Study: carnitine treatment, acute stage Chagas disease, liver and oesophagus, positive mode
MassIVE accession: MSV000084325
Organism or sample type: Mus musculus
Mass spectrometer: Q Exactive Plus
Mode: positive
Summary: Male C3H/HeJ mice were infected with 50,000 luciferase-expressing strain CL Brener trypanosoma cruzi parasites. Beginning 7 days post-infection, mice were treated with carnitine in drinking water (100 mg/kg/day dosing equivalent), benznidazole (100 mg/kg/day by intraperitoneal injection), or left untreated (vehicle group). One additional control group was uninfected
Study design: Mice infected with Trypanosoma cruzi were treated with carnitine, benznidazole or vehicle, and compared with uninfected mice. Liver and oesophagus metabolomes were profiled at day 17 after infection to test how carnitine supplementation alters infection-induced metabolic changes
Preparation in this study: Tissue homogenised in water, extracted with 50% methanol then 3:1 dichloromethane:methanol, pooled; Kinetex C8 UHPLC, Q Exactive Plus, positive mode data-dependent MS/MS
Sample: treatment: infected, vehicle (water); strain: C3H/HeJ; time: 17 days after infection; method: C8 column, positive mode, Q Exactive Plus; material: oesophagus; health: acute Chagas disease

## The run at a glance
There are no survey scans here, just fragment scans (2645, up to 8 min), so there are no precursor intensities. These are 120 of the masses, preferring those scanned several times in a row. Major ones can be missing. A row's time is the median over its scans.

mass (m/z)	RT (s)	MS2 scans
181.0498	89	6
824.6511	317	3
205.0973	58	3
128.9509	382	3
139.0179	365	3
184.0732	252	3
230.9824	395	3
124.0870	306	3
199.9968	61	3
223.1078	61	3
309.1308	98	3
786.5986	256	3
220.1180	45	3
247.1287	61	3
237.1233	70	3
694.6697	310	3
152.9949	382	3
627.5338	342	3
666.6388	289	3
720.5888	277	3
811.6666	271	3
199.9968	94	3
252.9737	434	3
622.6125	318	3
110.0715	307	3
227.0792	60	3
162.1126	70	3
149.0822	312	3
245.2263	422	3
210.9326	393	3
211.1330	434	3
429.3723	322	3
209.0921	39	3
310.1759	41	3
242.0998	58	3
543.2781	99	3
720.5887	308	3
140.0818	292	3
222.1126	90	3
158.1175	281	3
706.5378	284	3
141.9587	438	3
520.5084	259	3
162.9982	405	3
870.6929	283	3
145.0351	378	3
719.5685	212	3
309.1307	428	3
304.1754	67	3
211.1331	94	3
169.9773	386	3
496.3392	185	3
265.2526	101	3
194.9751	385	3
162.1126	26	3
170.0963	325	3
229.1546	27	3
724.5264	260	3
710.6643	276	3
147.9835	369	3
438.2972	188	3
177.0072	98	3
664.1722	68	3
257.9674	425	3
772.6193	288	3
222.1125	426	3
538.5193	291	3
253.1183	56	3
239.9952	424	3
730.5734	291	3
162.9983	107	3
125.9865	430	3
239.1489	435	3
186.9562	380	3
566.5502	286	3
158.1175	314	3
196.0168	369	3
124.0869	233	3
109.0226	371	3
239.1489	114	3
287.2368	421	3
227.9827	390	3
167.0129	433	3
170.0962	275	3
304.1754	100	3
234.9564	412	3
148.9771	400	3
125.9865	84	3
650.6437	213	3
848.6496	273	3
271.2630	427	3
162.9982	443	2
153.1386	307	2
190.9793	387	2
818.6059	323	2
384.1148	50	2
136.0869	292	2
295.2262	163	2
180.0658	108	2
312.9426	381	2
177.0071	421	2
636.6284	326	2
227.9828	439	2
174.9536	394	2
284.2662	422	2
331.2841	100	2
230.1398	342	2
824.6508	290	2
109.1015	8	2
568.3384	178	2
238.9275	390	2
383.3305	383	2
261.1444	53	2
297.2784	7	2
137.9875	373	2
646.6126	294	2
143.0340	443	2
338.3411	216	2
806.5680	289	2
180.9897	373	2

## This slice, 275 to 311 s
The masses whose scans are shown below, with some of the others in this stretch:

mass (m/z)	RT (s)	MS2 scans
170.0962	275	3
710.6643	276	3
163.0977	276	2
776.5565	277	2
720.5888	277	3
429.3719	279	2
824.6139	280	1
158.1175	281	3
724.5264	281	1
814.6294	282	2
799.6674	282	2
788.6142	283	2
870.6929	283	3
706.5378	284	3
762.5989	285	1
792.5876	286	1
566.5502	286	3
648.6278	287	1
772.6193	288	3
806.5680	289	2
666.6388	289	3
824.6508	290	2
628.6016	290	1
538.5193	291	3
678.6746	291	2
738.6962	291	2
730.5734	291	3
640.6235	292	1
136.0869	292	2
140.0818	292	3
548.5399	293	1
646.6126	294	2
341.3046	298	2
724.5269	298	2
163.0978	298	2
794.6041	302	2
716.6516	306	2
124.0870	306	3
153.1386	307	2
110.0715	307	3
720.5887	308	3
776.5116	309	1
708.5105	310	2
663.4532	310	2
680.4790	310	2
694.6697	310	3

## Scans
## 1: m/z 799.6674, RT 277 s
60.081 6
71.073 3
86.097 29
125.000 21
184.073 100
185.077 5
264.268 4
Level 3: SM 41:2;O2 | C46H91N2O6P | [M+H]+.
Assigned peaks:
  60.081 C3H10N+
  86.097 C5H12N+
  125.000 C2H6O4P+
  184.073 C5H15NO4P+

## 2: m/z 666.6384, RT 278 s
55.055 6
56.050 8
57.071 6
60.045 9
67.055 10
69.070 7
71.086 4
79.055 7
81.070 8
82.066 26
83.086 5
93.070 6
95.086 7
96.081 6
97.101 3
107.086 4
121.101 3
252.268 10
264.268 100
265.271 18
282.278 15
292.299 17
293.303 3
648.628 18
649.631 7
C42H84NO4+; most likely C42H83NO4 as [M+H]+. No structure assigned. (p = 0.98). Class: Sphingolipids.
Assigned peaks:
  55.055 C4H7+
  56.050 C3H6N+
  57.071 C4H9+
  60.045 C2H6NO+
  67.055 C5H7+
  69.070 C5H9+
  79.055 C6H7+
  81.070 C6H9+
  82.066 C5H8N+
  83.086 C6H11+
  93.070 C7H9+
  95.086 C7H11+
  96.081 C6H10N+
  252.268 C17H34N+
  264.268 C18H34N+
  282.278 C18H36NO+
  292.299 C20H38N+
  648.628 C42H82NO3+

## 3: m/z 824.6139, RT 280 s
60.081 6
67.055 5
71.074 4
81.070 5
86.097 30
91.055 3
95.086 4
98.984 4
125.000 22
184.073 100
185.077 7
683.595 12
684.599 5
Ion formula C47H87NO8P+; adduct and structure open. (p = 0.99). Class: Glycerophospholipids.
Assigned peaks:
  60.081 C3H10N+
  67.055 C5H7+
  81.070 C6H9+
  86.097 C5H12N+
  95.086 C7H11+
  125.000 C2H6O4P+
  184.073 C5H15NO4P+

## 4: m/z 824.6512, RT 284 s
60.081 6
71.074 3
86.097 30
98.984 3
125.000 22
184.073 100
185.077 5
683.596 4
Level 3: PC O-40:4 | C48H90NO7P | [M+H]+. Sum composition; the individual chains are not resolved.
Assigned peaks:
  60.081 C3H10N+
  86.097 C5H12N+
  125.000 C2H6O4P+
  184.073 C5H15NO4P+
  683.596 C45H79O4+

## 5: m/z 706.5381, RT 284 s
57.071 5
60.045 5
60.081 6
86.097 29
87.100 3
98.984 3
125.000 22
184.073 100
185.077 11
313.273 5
Fragments are those of a phosphatidylcholine. Mass fits PC 30:0, C38H76NO8P, as [M+H]+. Only the total of carbons and double bonds is known.
Assigned peaks:
  57.071 C4H9+
  60.045 C2H6NO+
  60.081 C3H10N+
  86.097 C5H12N+
  125.000 C2H6O4P+
  184.073 C5H15NO4P+
  313.273 C19H37O3+

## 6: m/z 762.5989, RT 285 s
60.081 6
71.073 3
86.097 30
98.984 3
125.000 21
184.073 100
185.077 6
Level 3: PC 34:0 | C42H84NO8P | [M+H]+. Sum composition; the individual chains are not resolved.
Assigned peaks:
  60.081 C3H10N+
  86.097 C5H12N+
  125.000 C2H6O4P+
  184.073 C5H15NO4P+

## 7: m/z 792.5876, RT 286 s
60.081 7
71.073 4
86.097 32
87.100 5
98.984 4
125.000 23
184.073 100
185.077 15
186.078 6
Lipid: PC O-38:6 (C46H82NO7P, [M+H]+). Sum composition; the individual chains are not resolved.
Assigned peaks:
  60.081 C3H10N+
  86.097 C5H12N+
  125.000 C2H6O4P+
  184.073 C5H15NO4P+

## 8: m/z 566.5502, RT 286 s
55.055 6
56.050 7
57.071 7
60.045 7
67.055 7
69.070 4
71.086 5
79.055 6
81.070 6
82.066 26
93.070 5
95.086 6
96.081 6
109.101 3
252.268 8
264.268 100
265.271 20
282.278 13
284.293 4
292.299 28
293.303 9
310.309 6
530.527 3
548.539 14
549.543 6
Fragments are those of a ceramide. Mass fits Cer 18:1;O2/18:0, C36H71NO3, as [M+H]+. Double-bond positions are not determined.
Assigned peaks:
  55.055 C4H7+
  56.050 C3H6N+
  57.071 C4H9+
  60.045 C2H6NO+
  67.055 C5H7+
  69.070 C5H9+
  71.086 C5H11+
  79.055 C6H7+
  81.070 C6H9+
  82.066 C5H8N+
  93.070 C7H9+
  95.086 C7H11+
  96.081 C6H10N+
  252.268 C17H34N+
  264.268 C18H34N+
  292.299 C20H38N+
  548.539 C36H70NO2+

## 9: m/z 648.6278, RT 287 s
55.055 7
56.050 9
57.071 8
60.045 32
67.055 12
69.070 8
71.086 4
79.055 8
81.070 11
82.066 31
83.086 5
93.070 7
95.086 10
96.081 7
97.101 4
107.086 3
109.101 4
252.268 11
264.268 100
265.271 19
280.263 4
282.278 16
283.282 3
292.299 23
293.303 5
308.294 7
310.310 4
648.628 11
Comes out with scan 2, and together they fit one molecule, C42H83NO4, as [M+H]+ there and [M+H-H2O]+ here. Without that clue: ceramide; Cer 18:1;O2/24:1; C42H81NO3; [M+H]+.
Assigned peaks:
  55.055 C4H7+
  56.050 C3H6N+
  57.071 C4H9+
  60.045 C2H6NO+
  67.055 C5H7+
  69.070 C5H9+
  71.086 C5H11+
  79.055 C6H7+
  81.070 C6H9+
  82.066 C5H8N+
  83.086 C6H11+
  93.070 C7H9+
  95.086 C7H11+
  96.081 C6H10N+
  252.268 C17H34N+
  264.268 C18H34N+
  280.263 C18H34NO+
  282.278 C18H36NO+
  292.299 C20H38N+
  308.294 C20H38NO+
  648.628 precursor

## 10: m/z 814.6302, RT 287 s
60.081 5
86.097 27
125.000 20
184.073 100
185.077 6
[M+H]+ of PC 38:2, C46H88NO8P (rule-based lipid annotation). Sum composition; the individual chains are not resolved.
Assigned peaks:
  60.081 C3H10N+
  86.097 C5H12N+
  125.000 C2H6O4P+
  184.073 C5H15NO4P+

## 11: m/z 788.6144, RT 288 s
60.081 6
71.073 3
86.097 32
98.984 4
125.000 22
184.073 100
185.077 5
Fragments are those of a phosphatidylcholine. Mass fits PC 36:1, C44H86NO8P, as [M+H]+. Only the total of carbons and double bonds is known.
Assigned peaks:
  60.081 C3H10N+
  86.097 C5H12N+
  125.000 C2H6O4P+
  184.073 C5H15NO4P+

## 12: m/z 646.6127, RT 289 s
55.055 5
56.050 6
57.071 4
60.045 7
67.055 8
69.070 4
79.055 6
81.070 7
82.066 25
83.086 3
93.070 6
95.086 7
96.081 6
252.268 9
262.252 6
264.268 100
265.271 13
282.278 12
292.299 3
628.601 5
Fragments are those of a ceramide. Mass fits Cer 18:1;O2/24:2, C42H79NO3, as [M+H]+. Double-bond positions are not determined.
Assigned peaks:
  55.055 C4H7+
  56.050 C3H6N+
  57.071 C4H9+
  60.045 C2H6NO+
  67.055 C5H7+
  69.070 C5H9+
  79.055 C6H7+
  81.070 C6H9+
  82.066 C5H8N+
  93.070 C7H9+
  95.086 C7H11+
  96.081 C6H10N+
  252.268 C17H34N+
  262.252 C18H32N+
  264.268 C18H34N+
  282.278 C18H36NO+
  628.601 C42H78NO2+

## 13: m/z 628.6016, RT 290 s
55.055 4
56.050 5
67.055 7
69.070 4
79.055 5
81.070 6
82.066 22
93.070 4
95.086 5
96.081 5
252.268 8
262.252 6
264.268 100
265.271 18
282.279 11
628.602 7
Appears at about the same time as scan 12, and the two masses fit one molecule, C42H79NO3, as [M+H]+ there and [M+H-H2O]+ here. Level 3: Cer 18:1;O2/24:2 | C42H79NO3 | [M+H-H2O]+. Double-bond positions are not determined.
Assigned peaks:
  56.050 C3H6N+
  67.055 C5H7+
  79.055 C6H7+
  81.070 C6H9+
  82.066 C5H8N+
  93.070 C7H9+
  95.086 C7H11+
  96.081 C6H10N+
  252.268 C17H34N+
  262.252 C18H32N+
  264.268 C18H34N+
  282.279 C18H36NO+
  628.602 precursor

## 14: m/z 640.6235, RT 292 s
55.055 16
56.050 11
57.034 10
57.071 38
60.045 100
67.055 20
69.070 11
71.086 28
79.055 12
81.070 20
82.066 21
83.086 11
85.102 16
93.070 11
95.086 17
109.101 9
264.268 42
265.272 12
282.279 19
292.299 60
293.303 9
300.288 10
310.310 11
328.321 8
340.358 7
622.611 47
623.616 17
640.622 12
Tentatively the lipid Cer 40:0;O3 (C40H81NO4, [M+H]+). (p = 0.60).
Assigned peaks:
  55.055 C4H7+
  56.050 C3H6N+
  57.034 C3H5O+
  57.071 C4H9+
  60.045 C2H6NO+
  67.055 C5H7+
  69.070 C5H9+
  71.086 C5H11+
  79.055 C6H7+
  81.070 C6H9+
  82.066 C5H8N+
  83.086 C6H11+
  85.102 C6H13+
  93.070 C7H9+
  95.086 C7H11+
  109.101 C8H13+
  264.268 C18H34N+
  282.279 C18H36NO+
  292.299 C20H38N+
  310.310 C20H40NO+
  328.321 C20H42NO2+
  340.358 C22H46NO+
  640.622 precursor

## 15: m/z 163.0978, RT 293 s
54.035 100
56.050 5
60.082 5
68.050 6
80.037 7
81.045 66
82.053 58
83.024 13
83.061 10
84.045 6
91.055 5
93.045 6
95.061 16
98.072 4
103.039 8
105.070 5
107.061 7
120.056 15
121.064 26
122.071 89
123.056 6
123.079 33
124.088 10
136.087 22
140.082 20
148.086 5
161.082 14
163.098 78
Ion formula C8H11N4+; adduct and structure open. (p = 1.00).
Assigned peaks:
  54.035 C3H4N+
  56.050 C3H6N+
  68.050 C4H6N+
  81.045 C4H5N2+
  83.061 C4H7N2+
  93.045 C5H5N2+
  95.061 C5H7N2+
  107.061 C6H7N2+
  120.056 C6H6N3+
  121.064 C6H7N3+•
  122.071 C6H8N3+
  123.079 C6H9N3+•
  124.088 C6H10N3+
  136.087 C7H10N3+
  163.098 precursor

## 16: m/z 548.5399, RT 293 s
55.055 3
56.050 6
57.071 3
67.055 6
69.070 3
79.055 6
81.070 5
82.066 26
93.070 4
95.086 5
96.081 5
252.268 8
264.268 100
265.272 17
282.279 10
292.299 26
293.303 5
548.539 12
Cer 18:1;O2/18:0, C36H71NO3, [M+H-H2O]+; ceramide by its class-specific fragments. Double-bond positions are not determined.
Assigned peaks:
  56.050 C3H6N+
  67.055 C5H7+
  79.055 C6H7+
  81.070 C6H9+
  82.066 C5H8N+
  93.070 C7H9+
  95.086 C7H11+
  96.081 C6H10N+
  252.268 C17H34N+
  264.268 C18H34N+
  282.279 C18H36NO+
  292.299 C20H38N+
  548.539 precursor

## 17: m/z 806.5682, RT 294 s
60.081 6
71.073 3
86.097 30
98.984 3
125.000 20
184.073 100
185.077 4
phosphatidylcholine; PC 38:6; C46H80NO8P; [M+H]+. Sum composition; the individual chains are not resolved.
Assigned peaks:
  60.081 C3H10N+
  86.097 C5H12N+
  125.000 C2H6O4P+
  184.073 C5H15NO4P+

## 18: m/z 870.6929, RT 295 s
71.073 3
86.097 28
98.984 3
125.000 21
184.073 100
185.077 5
Lipid: PC 42:2 (C50H96NO8P, [M+H]+).
Assigned peaks:
  86.097 C5H12N+
  125.000 C2H6O4P+
  184.073 C5H15NO4P+

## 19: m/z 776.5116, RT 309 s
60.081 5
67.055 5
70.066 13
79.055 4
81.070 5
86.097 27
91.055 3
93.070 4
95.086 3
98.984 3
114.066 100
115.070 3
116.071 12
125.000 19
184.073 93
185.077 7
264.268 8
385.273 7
By mass alone: 116.071 C5H10NO2+, 114.066 C4H8N3O+, 86.097 C5H12N+, 70.066 C4H8N+, 67.055 C5H7+, 60.081 C3H10N+.

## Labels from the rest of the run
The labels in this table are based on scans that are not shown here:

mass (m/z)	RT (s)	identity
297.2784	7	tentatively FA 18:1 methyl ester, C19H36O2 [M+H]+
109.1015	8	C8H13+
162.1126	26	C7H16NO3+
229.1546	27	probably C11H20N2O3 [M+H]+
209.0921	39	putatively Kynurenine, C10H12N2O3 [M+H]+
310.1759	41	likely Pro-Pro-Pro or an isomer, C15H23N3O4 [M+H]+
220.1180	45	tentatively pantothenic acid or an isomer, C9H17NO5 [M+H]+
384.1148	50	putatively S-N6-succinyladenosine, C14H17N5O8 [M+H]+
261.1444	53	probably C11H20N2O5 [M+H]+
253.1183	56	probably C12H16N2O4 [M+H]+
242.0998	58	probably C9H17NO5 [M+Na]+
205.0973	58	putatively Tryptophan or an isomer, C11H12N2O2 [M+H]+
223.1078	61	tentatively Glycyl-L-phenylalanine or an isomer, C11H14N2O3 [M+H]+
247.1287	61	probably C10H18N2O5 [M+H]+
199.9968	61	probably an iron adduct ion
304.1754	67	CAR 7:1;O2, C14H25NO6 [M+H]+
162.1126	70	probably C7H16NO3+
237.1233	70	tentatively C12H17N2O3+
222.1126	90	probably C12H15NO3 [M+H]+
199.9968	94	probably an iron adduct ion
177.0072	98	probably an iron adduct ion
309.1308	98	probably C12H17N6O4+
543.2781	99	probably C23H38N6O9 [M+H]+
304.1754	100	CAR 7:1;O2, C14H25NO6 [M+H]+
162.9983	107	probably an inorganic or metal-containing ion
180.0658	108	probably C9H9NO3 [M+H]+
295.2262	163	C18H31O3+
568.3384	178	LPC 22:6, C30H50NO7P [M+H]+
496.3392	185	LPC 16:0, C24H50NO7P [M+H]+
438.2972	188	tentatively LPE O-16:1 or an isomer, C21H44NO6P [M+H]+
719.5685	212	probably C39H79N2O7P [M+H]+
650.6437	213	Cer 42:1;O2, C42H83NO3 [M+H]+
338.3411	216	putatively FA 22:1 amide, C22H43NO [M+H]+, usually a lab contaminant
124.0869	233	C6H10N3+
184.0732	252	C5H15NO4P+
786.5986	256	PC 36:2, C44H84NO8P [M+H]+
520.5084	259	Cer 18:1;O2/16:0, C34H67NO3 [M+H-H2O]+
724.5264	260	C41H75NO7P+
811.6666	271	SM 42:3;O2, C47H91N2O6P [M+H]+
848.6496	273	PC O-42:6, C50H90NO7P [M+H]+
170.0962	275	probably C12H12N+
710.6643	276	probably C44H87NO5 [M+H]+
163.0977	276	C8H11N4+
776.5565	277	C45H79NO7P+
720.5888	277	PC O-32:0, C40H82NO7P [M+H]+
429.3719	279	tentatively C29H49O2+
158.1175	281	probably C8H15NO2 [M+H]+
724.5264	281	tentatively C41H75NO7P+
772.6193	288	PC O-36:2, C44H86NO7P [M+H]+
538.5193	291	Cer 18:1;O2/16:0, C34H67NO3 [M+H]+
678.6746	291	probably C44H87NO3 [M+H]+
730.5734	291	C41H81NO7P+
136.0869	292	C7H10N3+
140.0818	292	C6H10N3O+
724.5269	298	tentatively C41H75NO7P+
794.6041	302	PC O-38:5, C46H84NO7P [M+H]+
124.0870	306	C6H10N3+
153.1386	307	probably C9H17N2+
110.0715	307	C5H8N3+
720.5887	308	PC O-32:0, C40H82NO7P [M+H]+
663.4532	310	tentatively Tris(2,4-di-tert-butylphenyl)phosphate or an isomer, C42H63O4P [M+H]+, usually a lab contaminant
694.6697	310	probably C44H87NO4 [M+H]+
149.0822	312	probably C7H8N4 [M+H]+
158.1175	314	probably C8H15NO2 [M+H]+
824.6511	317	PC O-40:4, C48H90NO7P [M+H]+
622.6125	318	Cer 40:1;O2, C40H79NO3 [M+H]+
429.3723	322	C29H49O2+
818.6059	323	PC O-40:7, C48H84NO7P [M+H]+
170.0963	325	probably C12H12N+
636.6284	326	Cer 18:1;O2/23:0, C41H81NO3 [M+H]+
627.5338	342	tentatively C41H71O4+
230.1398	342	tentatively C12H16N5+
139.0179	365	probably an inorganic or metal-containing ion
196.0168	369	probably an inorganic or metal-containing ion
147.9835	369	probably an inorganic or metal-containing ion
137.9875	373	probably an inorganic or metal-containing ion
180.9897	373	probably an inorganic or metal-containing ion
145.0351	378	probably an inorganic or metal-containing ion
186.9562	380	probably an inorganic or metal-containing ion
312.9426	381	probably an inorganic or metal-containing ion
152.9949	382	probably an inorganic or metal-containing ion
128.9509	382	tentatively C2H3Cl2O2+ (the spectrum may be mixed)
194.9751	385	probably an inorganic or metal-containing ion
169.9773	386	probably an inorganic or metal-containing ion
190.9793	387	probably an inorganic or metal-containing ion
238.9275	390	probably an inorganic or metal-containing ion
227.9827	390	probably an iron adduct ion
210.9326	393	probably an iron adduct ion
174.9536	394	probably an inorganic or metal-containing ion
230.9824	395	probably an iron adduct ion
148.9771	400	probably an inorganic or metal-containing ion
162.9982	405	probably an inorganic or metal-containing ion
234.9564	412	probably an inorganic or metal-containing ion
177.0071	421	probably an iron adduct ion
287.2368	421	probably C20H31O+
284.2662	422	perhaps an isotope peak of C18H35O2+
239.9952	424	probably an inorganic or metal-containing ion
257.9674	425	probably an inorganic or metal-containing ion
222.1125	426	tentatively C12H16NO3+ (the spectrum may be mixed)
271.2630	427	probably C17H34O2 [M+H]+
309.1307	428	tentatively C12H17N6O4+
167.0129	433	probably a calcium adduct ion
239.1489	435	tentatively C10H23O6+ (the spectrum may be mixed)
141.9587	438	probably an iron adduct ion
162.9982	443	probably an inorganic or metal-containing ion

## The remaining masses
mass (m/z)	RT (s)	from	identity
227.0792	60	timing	probably [M+Na]+ of the molecule that gives 205.0973 (putatively Tryptophan or an isomer)
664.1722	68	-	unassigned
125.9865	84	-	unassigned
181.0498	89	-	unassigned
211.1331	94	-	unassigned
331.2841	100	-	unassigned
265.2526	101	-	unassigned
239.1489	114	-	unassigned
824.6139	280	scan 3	C47H87NO8P+
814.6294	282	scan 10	PC 38:2, C46H88NO8P [M+H]+
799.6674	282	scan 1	SM 41:2;O2, C46H91N2O6P [M+H]+
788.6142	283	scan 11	PC 36:1, C44H86NO8P [M+H]+
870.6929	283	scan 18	PC 42:2, C50H96NO8P [M+H]+
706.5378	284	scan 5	PC 30:0, C38H76NO8P [M+H]+
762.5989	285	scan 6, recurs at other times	PC 34:0, C42H84NO8P [M+H]+ (perhaps background, or a peak's tail)
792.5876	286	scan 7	PC O-38:6, C46H82NO7P [M+H]+
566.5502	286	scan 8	Cer 18:1;O2/18:0, C36H71NO3 [M+H]+
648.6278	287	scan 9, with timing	Cer 18:1;O2/24:1, C42H81NO3 [M+H]+, though it may just be [M+H-H2O]+ of the molecule that gives 666.6388 (C42H83NO4)
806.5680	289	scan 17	PC 38:6, C46H80NO8P [M+H]+
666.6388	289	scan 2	probably C42H83NO4 [M+H]+
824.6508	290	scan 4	PC O-40:4, C48H90NO7P [M+H]+
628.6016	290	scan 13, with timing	probably [M+H-H2O]+ of the molecule that gives 646.6126 (Cer 18:1;O2/24:2)
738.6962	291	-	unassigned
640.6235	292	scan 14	tentatively Cer 40:0;O3, C40H81NO4 [M+H]+
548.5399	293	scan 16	Cer 18:1;O2/18:0, C36H71NO3 [M+H-H2O]+
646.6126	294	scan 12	Cer 18:1;O2/24:2, C42H79NO3 [M+H]+
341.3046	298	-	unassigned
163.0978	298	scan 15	C8H11N4+
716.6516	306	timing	probably [M+Na]+ of the molecule that gives 694.6697 (C44H87NO4)
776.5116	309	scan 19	unassigned
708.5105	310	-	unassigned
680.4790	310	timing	probably [M+NH4]+ of the molecule that gives 663.4532 (tentatively Tris(2,4-di-tert-butylphenyl)phosphate or an isomer), usually a lab contaminant
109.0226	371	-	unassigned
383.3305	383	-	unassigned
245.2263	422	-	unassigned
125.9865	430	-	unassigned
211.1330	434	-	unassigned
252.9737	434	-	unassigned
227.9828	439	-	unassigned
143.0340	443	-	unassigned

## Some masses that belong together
- At 58 s, 2 masses probably come from one molecule, putatively Tryptophan or an isomer (C11H12N2O2): 205.0973 [M+H]+ and 227.0792 [M+Na]+.
- At 294 s, 2 masses probably come from one molecule, Cer 18:1;O2/24:2 (C42H79NO3): 646.6126 [M+H]+ and 628.6016 [M+H-H2O]+.
- At 310 s, 2 masses probably come from one molecule, tentatively Tris(2,4-di-tert-butylphenyl)phosphate or an isomer (C42H63O4P), usually a lab contaminant: 663.4532 [M+H]+ and 680.4790 [M+NH4]+.
- At 310 s, 2 masses probably come from one molecule, C44H87NO4: 694.6697 [M+H]+ and 716.6516 [M+Na]+.